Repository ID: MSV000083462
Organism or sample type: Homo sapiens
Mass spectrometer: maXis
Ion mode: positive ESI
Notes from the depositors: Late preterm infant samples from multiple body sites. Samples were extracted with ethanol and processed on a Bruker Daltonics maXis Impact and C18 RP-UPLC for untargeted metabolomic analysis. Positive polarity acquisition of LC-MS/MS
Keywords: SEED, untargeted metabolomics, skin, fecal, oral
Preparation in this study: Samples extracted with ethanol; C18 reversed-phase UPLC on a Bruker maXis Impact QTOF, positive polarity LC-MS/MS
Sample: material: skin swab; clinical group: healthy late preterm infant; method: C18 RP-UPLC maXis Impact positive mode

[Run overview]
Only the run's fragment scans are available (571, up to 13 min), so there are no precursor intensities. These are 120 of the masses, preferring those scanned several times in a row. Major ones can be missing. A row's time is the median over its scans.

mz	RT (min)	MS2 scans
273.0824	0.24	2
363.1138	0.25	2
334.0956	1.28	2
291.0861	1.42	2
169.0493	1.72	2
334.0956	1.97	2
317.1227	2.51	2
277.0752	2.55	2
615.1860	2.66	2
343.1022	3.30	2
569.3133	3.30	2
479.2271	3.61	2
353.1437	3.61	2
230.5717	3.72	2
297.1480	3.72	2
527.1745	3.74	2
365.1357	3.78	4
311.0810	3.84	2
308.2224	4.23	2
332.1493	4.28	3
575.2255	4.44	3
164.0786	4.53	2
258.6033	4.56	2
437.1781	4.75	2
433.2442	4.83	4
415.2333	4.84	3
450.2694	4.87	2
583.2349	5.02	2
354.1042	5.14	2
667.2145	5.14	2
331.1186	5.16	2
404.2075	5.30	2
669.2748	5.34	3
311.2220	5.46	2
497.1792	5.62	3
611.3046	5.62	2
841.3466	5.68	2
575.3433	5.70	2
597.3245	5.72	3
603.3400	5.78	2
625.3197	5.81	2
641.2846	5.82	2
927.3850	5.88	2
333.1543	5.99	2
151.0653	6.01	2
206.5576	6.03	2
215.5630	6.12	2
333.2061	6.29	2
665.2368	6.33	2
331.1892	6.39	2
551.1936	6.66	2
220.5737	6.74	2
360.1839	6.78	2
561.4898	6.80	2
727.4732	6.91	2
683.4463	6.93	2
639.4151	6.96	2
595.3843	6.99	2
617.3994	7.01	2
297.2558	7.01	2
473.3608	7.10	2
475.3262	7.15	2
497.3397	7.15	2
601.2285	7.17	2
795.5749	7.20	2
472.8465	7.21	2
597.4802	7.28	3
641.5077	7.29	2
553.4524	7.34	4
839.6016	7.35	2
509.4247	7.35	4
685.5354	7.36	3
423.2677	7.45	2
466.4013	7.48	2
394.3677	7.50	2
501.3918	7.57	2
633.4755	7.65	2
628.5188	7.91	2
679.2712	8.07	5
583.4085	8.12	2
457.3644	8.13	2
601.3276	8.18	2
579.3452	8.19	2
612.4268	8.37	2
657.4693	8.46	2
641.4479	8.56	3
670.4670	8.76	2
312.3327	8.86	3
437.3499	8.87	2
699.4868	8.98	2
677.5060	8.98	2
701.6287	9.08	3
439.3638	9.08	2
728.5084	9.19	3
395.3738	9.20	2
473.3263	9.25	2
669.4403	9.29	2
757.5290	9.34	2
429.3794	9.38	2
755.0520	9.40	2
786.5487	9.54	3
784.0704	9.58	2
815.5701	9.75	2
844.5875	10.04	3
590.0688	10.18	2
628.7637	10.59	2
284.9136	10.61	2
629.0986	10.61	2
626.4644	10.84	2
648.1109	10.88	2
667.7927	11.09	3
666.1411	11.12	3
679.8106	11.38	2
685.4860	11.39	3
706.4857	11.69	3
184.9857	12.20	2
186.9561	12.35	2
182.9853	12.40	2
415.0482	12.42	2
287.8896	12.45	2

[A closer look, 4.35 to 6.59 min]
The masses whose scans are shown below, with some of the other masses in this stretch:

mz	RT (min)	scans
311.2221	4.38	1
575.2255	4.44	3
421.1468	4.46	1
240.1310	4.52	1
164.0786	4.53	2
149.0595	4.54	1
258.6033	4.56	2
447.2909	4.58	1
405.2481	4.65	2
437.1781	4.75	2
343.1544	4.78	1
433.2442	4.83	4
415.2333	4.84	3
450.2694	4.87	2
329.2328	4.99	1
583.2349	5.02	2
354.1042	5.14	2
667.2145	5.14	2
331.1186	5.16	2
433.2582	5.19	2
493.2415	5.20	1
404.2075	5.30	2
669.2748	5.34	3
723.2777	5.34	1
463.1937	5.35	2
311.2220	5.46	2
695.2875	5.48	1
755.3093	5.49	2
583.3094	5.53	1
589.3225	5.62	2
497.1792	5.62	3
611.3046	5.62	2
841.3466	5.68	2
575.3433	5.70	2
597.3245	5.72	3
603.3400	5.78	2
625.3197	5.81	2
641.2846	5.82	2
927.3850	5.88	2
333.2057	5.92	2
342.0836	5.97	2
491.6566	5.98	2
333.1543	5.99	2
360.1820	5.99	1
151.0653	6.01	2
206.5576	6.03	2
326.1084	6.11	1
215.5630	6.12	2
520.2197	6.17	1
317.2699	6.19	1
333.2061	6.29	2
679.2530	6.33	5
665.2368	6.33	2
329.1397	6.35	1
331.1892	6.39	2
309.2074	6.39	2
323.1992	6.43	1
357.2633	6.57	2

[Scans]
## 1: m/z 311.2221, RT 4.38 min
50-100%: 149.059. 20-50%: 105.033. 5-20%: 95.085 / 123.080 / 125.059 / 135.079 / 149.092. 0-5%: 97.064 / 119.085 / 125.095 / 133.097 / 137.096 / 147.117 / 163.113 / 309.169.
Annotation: Likely formula C18H30O4 ([M+H]+, ion C18H31O4+).
Peaks:
163.113 = C11H15O+
149.059 = C9H9O2+
147.117 = C11H15+
137.096 = C9H13O+
135.079 = C9H11O+
125.095 = C8H13O+
125.059 = C7H9O2+
123.080 = C8H11O+
105.033 = C7H5O+
97.064 = C6H9O+
95.085 = C7H11+

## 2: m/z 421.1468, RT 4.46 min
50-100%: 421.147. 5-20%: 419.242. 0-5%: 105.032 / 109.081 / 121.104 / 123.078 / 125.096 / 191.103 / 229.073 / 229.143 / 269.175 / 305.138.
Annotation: Ion formula probably C19H26NaO9+. A better scan would help confirm this.

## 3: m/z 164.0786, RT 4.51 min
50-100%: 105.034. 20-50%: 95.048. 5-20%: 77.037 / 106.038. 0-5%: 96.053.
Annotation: The ion is C10H11O2+. What was isolated is the M+1 isotope of that ion.

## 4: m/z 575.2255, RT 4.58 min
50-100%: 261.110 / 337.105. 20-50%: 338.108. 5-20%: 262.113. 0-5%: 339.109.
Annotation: Ion formula probably C31H36NaO9+.

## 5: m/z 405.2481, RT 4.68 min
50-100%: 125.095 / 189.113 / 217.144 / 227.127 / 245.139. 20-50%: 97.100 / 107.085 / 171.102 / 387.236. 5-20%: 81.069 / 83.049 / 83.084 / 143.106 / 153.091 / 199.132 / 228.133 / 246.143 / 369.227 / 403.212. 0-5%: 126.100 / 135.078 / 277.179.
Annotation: Ion formula probably C20H37O8+.
Peaks:
387.236 = C20H35O7+
369.227 = C20H33O6+
277.179 = C17H25O3+
245.139 = C12H21O5+
227.127 = C12H19O4+
217.144 = C11H21O4+
199.132 = C11H19O3+
189.113 = C9H17O4+
171.102 = C9H15O3+
153.091 = C9H13O2+
143.106 = C8H15O2+
125.095 = C8H13O+
107.085 = C8H11+
97.100 = C7H13+
83.084 = C6H11+
83.049 = C5H7O+
81.069 = C6H9+

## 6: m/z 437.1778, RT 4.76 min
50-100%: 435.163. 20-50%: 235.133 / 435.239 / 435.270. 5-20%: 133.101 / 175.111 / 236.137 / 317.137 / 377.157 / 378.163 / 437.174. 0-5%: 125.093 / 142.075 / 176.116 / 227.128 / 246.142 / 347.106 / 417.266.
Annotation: Likely formula C20H30O9 ([M+Na]+, ion C20H30NaO9+).

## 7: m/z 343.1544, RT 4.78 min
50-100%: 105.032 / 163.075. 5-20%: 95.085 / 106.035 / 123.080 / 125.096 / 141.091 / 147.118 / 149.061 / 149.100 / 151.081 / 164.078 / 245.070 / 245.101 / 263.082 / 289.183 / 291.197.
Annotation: Tentatively Di(propylene glycol) dibenzoate, CC(COCC(C)OC(=O)c1ccccc1)OC(=O)c1ccccc1 (C20H22O5, [M+H]+). Likely class: Benzene and substituted derivatives.
Peaks:
163.075 = C10H11O2+
149.061 = C9H9O2+
147.118 = C11H15+
141.091 = C8H13O2+
125.096 = C8H13O+
123.080 = C8H11O+
105.032 = C7H5O+
95.085 = C7H11+
Possible structures for C20H22O5 [M+H]+ (probability):
58% Di(propylene glycol) dibenzoate, CC(COCC(C)OC(=O)c1ccccc1)OC(=O)c1ccccc1
11% 2-(2-benzoyloxypropoxy)propyl benzoate, CC(COC(=O)c1ccccc1)OCC(C)OC(=O)c1ccccc1
10% 3-(3-benzoyloxypropoxy)propyl benzoate, O=C(OCCCOCCCOC(=O)c1ccccc1)c1ccccc1
9% 2-(1-benzoyloxypropan-2-yloxy)propyl benzoate, CC(COC(=O)c1ccccc1)OC(C)COC(=O)c1ccccc1
12% none of these

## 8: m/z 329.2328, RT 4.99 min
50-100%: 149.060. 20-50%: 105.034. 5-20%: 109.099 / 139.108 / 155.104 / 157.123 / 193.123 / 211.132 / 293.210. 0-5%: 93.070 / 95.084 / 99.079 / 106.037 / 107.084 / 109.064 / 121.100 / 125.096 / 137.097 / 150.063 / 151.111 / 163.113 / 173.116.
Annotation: Tentatively the lipid FA 18:2;O3 (C18H32O5, [M+H]+).
Peaks:
293.210 = C18H29O3+
211.132 = C12H19O3+
173.116 = C9H17O3+
157.123 = C9H17O2+
151.111 = C10H15O+
149.060 = C9H9O2+
137.097 = C9H13O+
125.096 = C8H13O+
105.034 = C7H5O+
93.070 = C7H9+

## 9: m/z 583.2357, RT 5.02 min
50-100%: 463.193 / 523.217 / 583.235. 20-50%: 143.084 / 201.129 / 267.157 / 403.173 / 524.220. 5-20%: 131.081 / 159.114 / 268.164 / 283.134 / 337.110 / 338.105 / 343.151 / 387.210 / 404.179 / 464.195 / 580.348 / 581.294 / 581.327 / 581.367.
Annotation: Ion formula probably C26H40NaO13+.
Peaks:
583.235 = precursor
403.173 = C20H28NaO7+
343.151 = C18H24NaO5+
283.134 = C18H19O3+
201.129 = C14H17O+

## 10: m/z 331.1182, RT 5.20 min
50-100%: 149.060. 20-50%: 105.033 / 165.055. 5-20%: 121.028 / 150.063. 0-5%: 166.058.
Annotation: Likely formula C18H18O6 ([M+H]+, ion C18H19O6+). Likely class: Benzene and substituted derivatives. A better scan would help confirm this.
Peaks:
165.055 = C9H9O3+
149.060 = C9H9O2+
121.028 = C7H5O2+
105.033 = C7H5O+
Possible structures for C18H18O6 [M+H]+ (probability):
15% O=C(OCCOCCOC(=O)c1ccc(O)cc1)c1ccccc1 (in silico)
6% O=C(OCCOCCOC(=O)c1ccccc1O)c1ccccc1 (in silico)
79% none of these

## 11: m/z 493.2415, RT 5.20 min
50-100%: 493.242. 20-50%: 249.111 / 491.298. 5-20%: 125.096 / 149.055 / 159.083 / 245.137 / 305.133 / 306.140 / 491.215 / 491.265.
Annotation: Ion formula probably C24H38NaO9+. A better scan would help confirm this.

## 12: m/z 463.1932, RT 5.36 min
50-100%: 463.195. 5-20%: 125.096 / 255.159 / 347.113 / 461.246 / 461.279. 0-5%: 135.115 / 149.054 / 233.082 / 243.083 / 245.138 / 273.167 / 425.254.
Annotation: Ion formula probably C22H32NaO9+. A better scan would help confirm this.
Peaks:
463.195 = precursor
347.113 = C16H20NaO7+
233.082 = C13H13O4+
125.096 = C8H13O+

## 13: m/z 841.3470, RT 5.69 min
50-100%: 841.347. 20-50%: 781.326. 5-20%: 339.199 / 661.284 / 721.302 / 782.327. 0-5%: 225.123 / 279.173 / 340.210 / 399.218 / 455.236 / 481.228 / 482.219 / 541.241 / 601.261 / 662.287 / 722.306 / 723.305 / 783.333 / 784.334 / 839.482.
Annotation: Losses from the precursor: C2H4O2 to 781.326, C6H12O6 to 661.284.

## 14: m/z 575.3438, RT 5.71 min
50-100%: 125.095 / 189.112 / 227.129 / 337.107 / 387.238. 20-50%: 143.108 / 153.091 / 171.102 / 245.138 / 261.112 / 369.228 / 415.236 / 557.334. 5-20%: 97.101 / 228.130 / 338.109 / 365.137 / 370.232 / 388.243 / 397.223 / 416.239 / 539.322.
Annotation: Ion formula probably C29H51O11+.
Peaks:
557.334 = C29H49O10+
539.322 = C29H47O9+
415.236 = C21H35O8+
397.223 = C21H33O7+
387.238 = C20H35O7+
369.228 = C20H33O6+
261.112 = C15H17O4+
245.138 = C12H21O5+
227.129 = C12H19O4+
189.112 = C9H17O4+
171.102 = C9H15O3+
153.091 = C9H13O2+
143.108 = C8H15O2+
125.095 = C8H13O+
97.101 = C7H13+

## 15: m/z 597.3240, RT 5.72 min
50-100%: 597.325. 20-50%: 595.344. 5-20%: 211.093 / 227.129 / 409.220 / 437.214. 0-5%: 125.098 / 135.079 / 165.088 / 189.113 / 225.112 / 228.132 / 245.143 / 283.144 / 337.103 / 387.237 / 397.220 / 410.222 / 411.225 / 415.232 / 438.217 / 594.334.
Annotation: The ion is C29H50NaO11+. Likely class: Glycerolipids.
Peaks:
597.325 = precursor
437.214 = C21H34NaO8+
227.129 = C12H19O4+
211.093 = C9H16NaO4+
189.113 = C9H17O4+
165.088 = C8H14NaO2+
135.079 = C7H12NaO+

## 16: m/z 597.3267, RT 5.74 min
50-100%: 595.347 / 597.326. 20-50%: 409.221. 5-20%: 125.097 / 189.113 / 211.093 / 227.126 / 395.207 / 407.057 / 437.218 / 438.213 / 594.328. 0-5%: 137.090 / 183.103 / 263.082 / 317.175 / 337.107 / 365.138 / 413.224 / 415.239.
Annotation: The ion is C29H50NaO11+. A better scan would help confirm this.
Peaks:
597.326 = precursor
437.218 = C21H34NaO8+
337.107 = C11H22NaO10+
211.093 = C9H16NaO4+
189.113 = C9H17O4+
183.103 = C10H15O3+
125.097 = C8H13O+

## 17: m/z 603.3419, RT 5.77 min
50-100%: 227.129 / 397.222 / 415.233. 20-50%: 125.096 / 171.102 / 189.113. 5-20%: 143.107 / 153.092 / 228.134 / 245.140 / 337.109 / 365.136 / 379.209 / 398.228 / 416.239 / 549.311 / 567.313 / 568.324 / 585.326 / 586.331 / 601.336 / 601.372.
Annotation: Ion formula probably C30H51O12+.
Peaks:
585.326 = C30H49O11+
567.313 = C30H47O10+
549.311 = C30H45O9+
415.233 = C21H35O8+
397.222 = C21H33O7+
379.209 = C21H31O6+
245.140 = C12H21O5+
227.129 = C12H19O4+
189.113 = C9H17O4+
171.102 = C9H15O3+
153.092 = C9H13O2+
143.107 = C8H15O2+
125.096 = C8H13O+

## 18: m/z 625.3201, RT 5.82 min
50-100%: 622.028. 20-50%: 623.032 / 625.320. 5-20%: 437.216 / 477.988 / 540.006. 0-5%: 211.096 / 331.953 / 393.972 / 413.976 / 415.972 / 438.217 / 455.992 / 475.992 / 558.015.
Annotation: Ion formula probably C30H50NaO12+. A better scan would help confirm this. Some main peaks are unassigned, so the spectrum may be mixed.

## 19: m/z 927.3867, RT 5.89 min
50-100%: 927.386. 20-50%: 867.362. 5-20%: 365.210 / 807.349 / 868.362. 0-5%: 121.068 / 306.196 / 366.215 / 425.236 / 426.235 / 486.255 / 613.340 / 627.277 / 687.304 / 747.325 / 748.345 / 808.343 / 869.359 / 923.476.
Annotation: Losses from the precursor: C2H4O2 to 867.362, C6H12O6 to 747.325.

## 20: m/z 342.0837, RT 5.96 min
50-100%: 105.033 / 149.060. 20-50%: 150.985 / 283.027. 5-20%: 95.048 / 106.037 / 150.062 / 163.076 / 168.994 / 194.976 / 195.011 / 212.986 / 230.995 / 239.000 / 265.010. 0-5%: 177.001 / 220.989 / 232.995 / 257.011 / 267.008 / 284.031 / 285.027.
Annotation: Likely calcium adduct ion: CaC17H19N2OCl+.

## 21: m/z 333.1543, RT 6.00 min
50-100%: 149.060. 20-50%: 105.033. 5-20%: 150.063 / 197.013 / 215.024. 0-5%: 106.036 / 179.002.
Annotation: Tentatively Diethylene glycol dibenzoate, O=C(OCCOCCOC(=O)c1ccccc1)c1ccccc1 (C18H18O5, [M+NH4]+). What was isolated is the M+1 isotope of that ion.

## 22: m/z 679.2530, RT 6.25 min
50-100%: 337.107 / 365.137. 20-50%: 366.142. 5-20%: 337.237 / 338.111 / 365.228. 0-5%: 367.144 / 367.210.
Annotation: Likely formula C19H20O5 ([2M+Na]+, ion C38H40NaO10+). This ion alone may not settle the call.

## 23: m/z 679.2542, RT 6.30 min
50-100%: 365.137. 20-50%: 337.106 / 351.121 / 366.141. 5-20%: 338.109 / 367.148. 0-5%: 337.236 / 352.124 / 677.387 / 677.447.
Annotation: Tentatively 2-(2-benzoyloxyethoxy)ethyl 4-methylbenzoate, Cc1ccc(C(=O)OCCOCCOC(=O)c2ccccc2)cc1 (C19H20O5, [2M+Na]+). Likely class: Benzene and substituted derivatives. This ion alone may not settle the call.

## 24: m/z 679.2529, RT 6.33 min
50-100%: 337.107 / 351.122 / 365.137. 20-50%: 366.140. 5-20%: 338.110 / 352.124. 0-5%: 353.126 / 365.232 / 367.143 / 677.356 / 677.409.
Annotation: Tentatively 2-(2-benzoyloxyethoxy)ethyl 4-methylbenzoate, Cc1ccc(C(=O)OCCOCCOC(=O)c2ccccc2)cc1 (C19H20O5, [2M+Na]+). Likely class: Benzene and substituted derivatives. This ion alone may not settle the call.

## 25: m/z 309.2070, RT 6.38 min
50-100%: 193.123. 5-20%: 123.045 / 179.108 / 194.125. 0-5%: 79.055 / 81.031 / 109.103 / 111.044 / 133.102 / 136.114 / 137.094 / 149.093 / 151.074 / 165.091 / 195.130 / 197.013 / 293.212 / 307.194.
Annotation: Likely formula C18H28O4 ([M+H]+, ion C18H29O4+).
Peaks:
193.123 = C12H17O2+
179.108 = C11H15O2+
165.091 = C10H13O2+
123.045 = C7H7O2+

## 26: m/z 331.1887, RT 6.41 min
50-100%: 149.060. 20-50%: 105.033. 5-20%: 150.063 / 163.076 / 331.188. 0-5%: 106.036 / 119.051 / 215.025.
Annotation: Elutes with scan 25, and the two masses fit one molecule, C18H28O4, as [M+H]+ there and [M+Na]+ here. Tentatively 2-(2-heptoxyethoxy)ethyl benzoate, CCCCCCCOCCOCCOC(=O)c1ccccc1 (C18H28O4, [M+Na]+).
Peaks:
331.188 = precursor
163.076 = C10H11O2+
149.060 = C9H9O2+
Possible structures for C18H28O4 [M+Na]+ (probability):
58% 2-(2-heptoxyethoxy)ethyl benzoate, CCCCCCCOCCOCCOC(=O)c1ccccc1
42% none of these

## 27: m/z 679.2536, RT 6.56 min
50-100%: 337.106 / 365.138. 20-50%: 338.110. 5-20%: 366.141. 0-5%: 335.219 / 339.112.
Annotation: Likely formula C19H20O5 ([2M+Na]+, ion C38H40NaO10+). This ion alone may not settle the call.

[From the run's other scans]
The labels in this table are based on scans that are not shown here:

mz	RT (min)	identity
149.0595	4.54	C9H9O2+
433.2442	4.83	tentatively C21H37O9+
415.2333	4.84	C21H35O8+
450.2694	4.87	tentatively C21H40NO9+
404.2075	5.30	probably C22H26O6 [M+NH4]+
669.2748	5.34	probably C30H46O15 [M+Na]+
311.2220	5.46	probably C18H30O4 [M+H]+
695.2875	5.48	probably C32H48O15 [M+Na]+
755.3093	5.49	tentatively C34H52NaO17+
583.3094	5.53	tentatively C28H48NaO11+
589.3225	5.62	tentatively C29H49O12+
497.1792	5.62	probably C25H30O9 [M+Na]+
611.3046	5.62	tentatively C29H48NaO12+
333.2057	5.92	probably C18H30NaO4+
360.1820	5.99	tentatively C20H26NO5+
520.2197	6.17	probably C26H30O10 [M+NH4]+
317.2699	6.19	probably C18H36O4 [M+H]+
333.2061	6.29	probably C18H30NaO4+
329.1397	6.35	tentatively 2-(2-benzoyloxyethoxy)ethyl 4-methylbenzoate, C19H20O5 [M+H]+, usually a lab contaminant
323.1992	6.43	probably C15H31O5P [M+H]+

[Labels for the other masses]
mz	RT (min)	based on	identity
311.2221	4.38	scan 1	probably C18H30O4 [M+H]+
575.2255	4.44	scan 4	tentatively C31H36NaO9+
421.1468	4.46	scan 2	tentatively C19H26NaO9+
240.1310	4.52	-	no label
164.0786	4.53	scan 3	perhaps an isotope peak of C10H11O2+
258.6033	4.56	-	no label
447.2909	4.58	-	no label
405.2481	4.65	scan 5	tentatively C20H37O8+
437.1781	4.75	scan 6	probably C20H30O9 [M+Na]+
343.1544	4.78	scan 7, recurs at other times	tentatively Di(propylene glycol) dibenzoate, C20H22O5 [M+H]+, usually a lab contaminant (perhaps background, or a peak's tail)
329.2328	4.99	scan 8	tentatively FA 18:2;O3, C18H32O5 [M+H]+
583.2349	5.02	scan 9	tentatively C26H40NaO13+
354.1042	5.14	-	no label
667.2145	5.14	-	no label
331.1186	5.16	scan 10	probably C18H18O6 [M+H]+
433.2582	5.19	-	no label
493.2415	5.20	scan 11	tentatively C24H38NaO9+
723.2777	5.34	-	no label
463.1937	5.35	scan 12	tentatively C22H32NaO9+
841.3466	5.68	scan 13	no label
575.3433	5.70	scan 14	tentatively C29H51O11+
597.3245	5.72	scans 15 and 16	C29H50NaO11+
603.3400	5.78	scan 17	tentatively C30H51O12+
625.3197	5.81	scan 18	tentatively C30H50NaO12+ (the spectrum may be mixed)
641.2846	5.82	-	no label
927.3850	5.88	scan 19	no label
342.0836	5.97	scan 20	probably a calcium adduct ion
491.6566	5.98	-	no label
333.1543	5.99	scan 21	perhaps an isotope peak of C18H22NO5+
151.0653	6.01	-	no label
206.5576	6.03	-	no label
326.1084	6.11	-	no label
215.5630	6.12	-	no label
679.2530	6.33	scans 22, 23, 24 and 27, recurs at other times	tentatively 2-(2-benzoyloxyethoxy)ethyl 4-methylbenzoate, C19H20O5 [2M+Na]+, usually a lab contaminant (perhaps background, or a peak's tail)
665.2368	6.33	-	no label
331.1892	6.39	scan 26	tentatively 2-(2-heptoxyethoxy)ethyl benzoate, C18H28O4 [M+Na]+, usually a lab contaminant
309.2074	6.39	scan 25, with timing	probably [M+H]+ of the molecule that gives 331.1892 (tentatively 2-(2-heptoxyethoxy)ethyl benzoate), usually a lab contaminant
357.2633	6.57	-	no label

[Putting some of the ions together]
- At 6.39 min, 2 masses probably come from one molecule, tentatively 2-(2-heptoxyethoxy)ethyl benzoate (C18H28O4), usually a lab contaminant: 331.1892 [M+Na]+ and 309.2074 [M+H]+.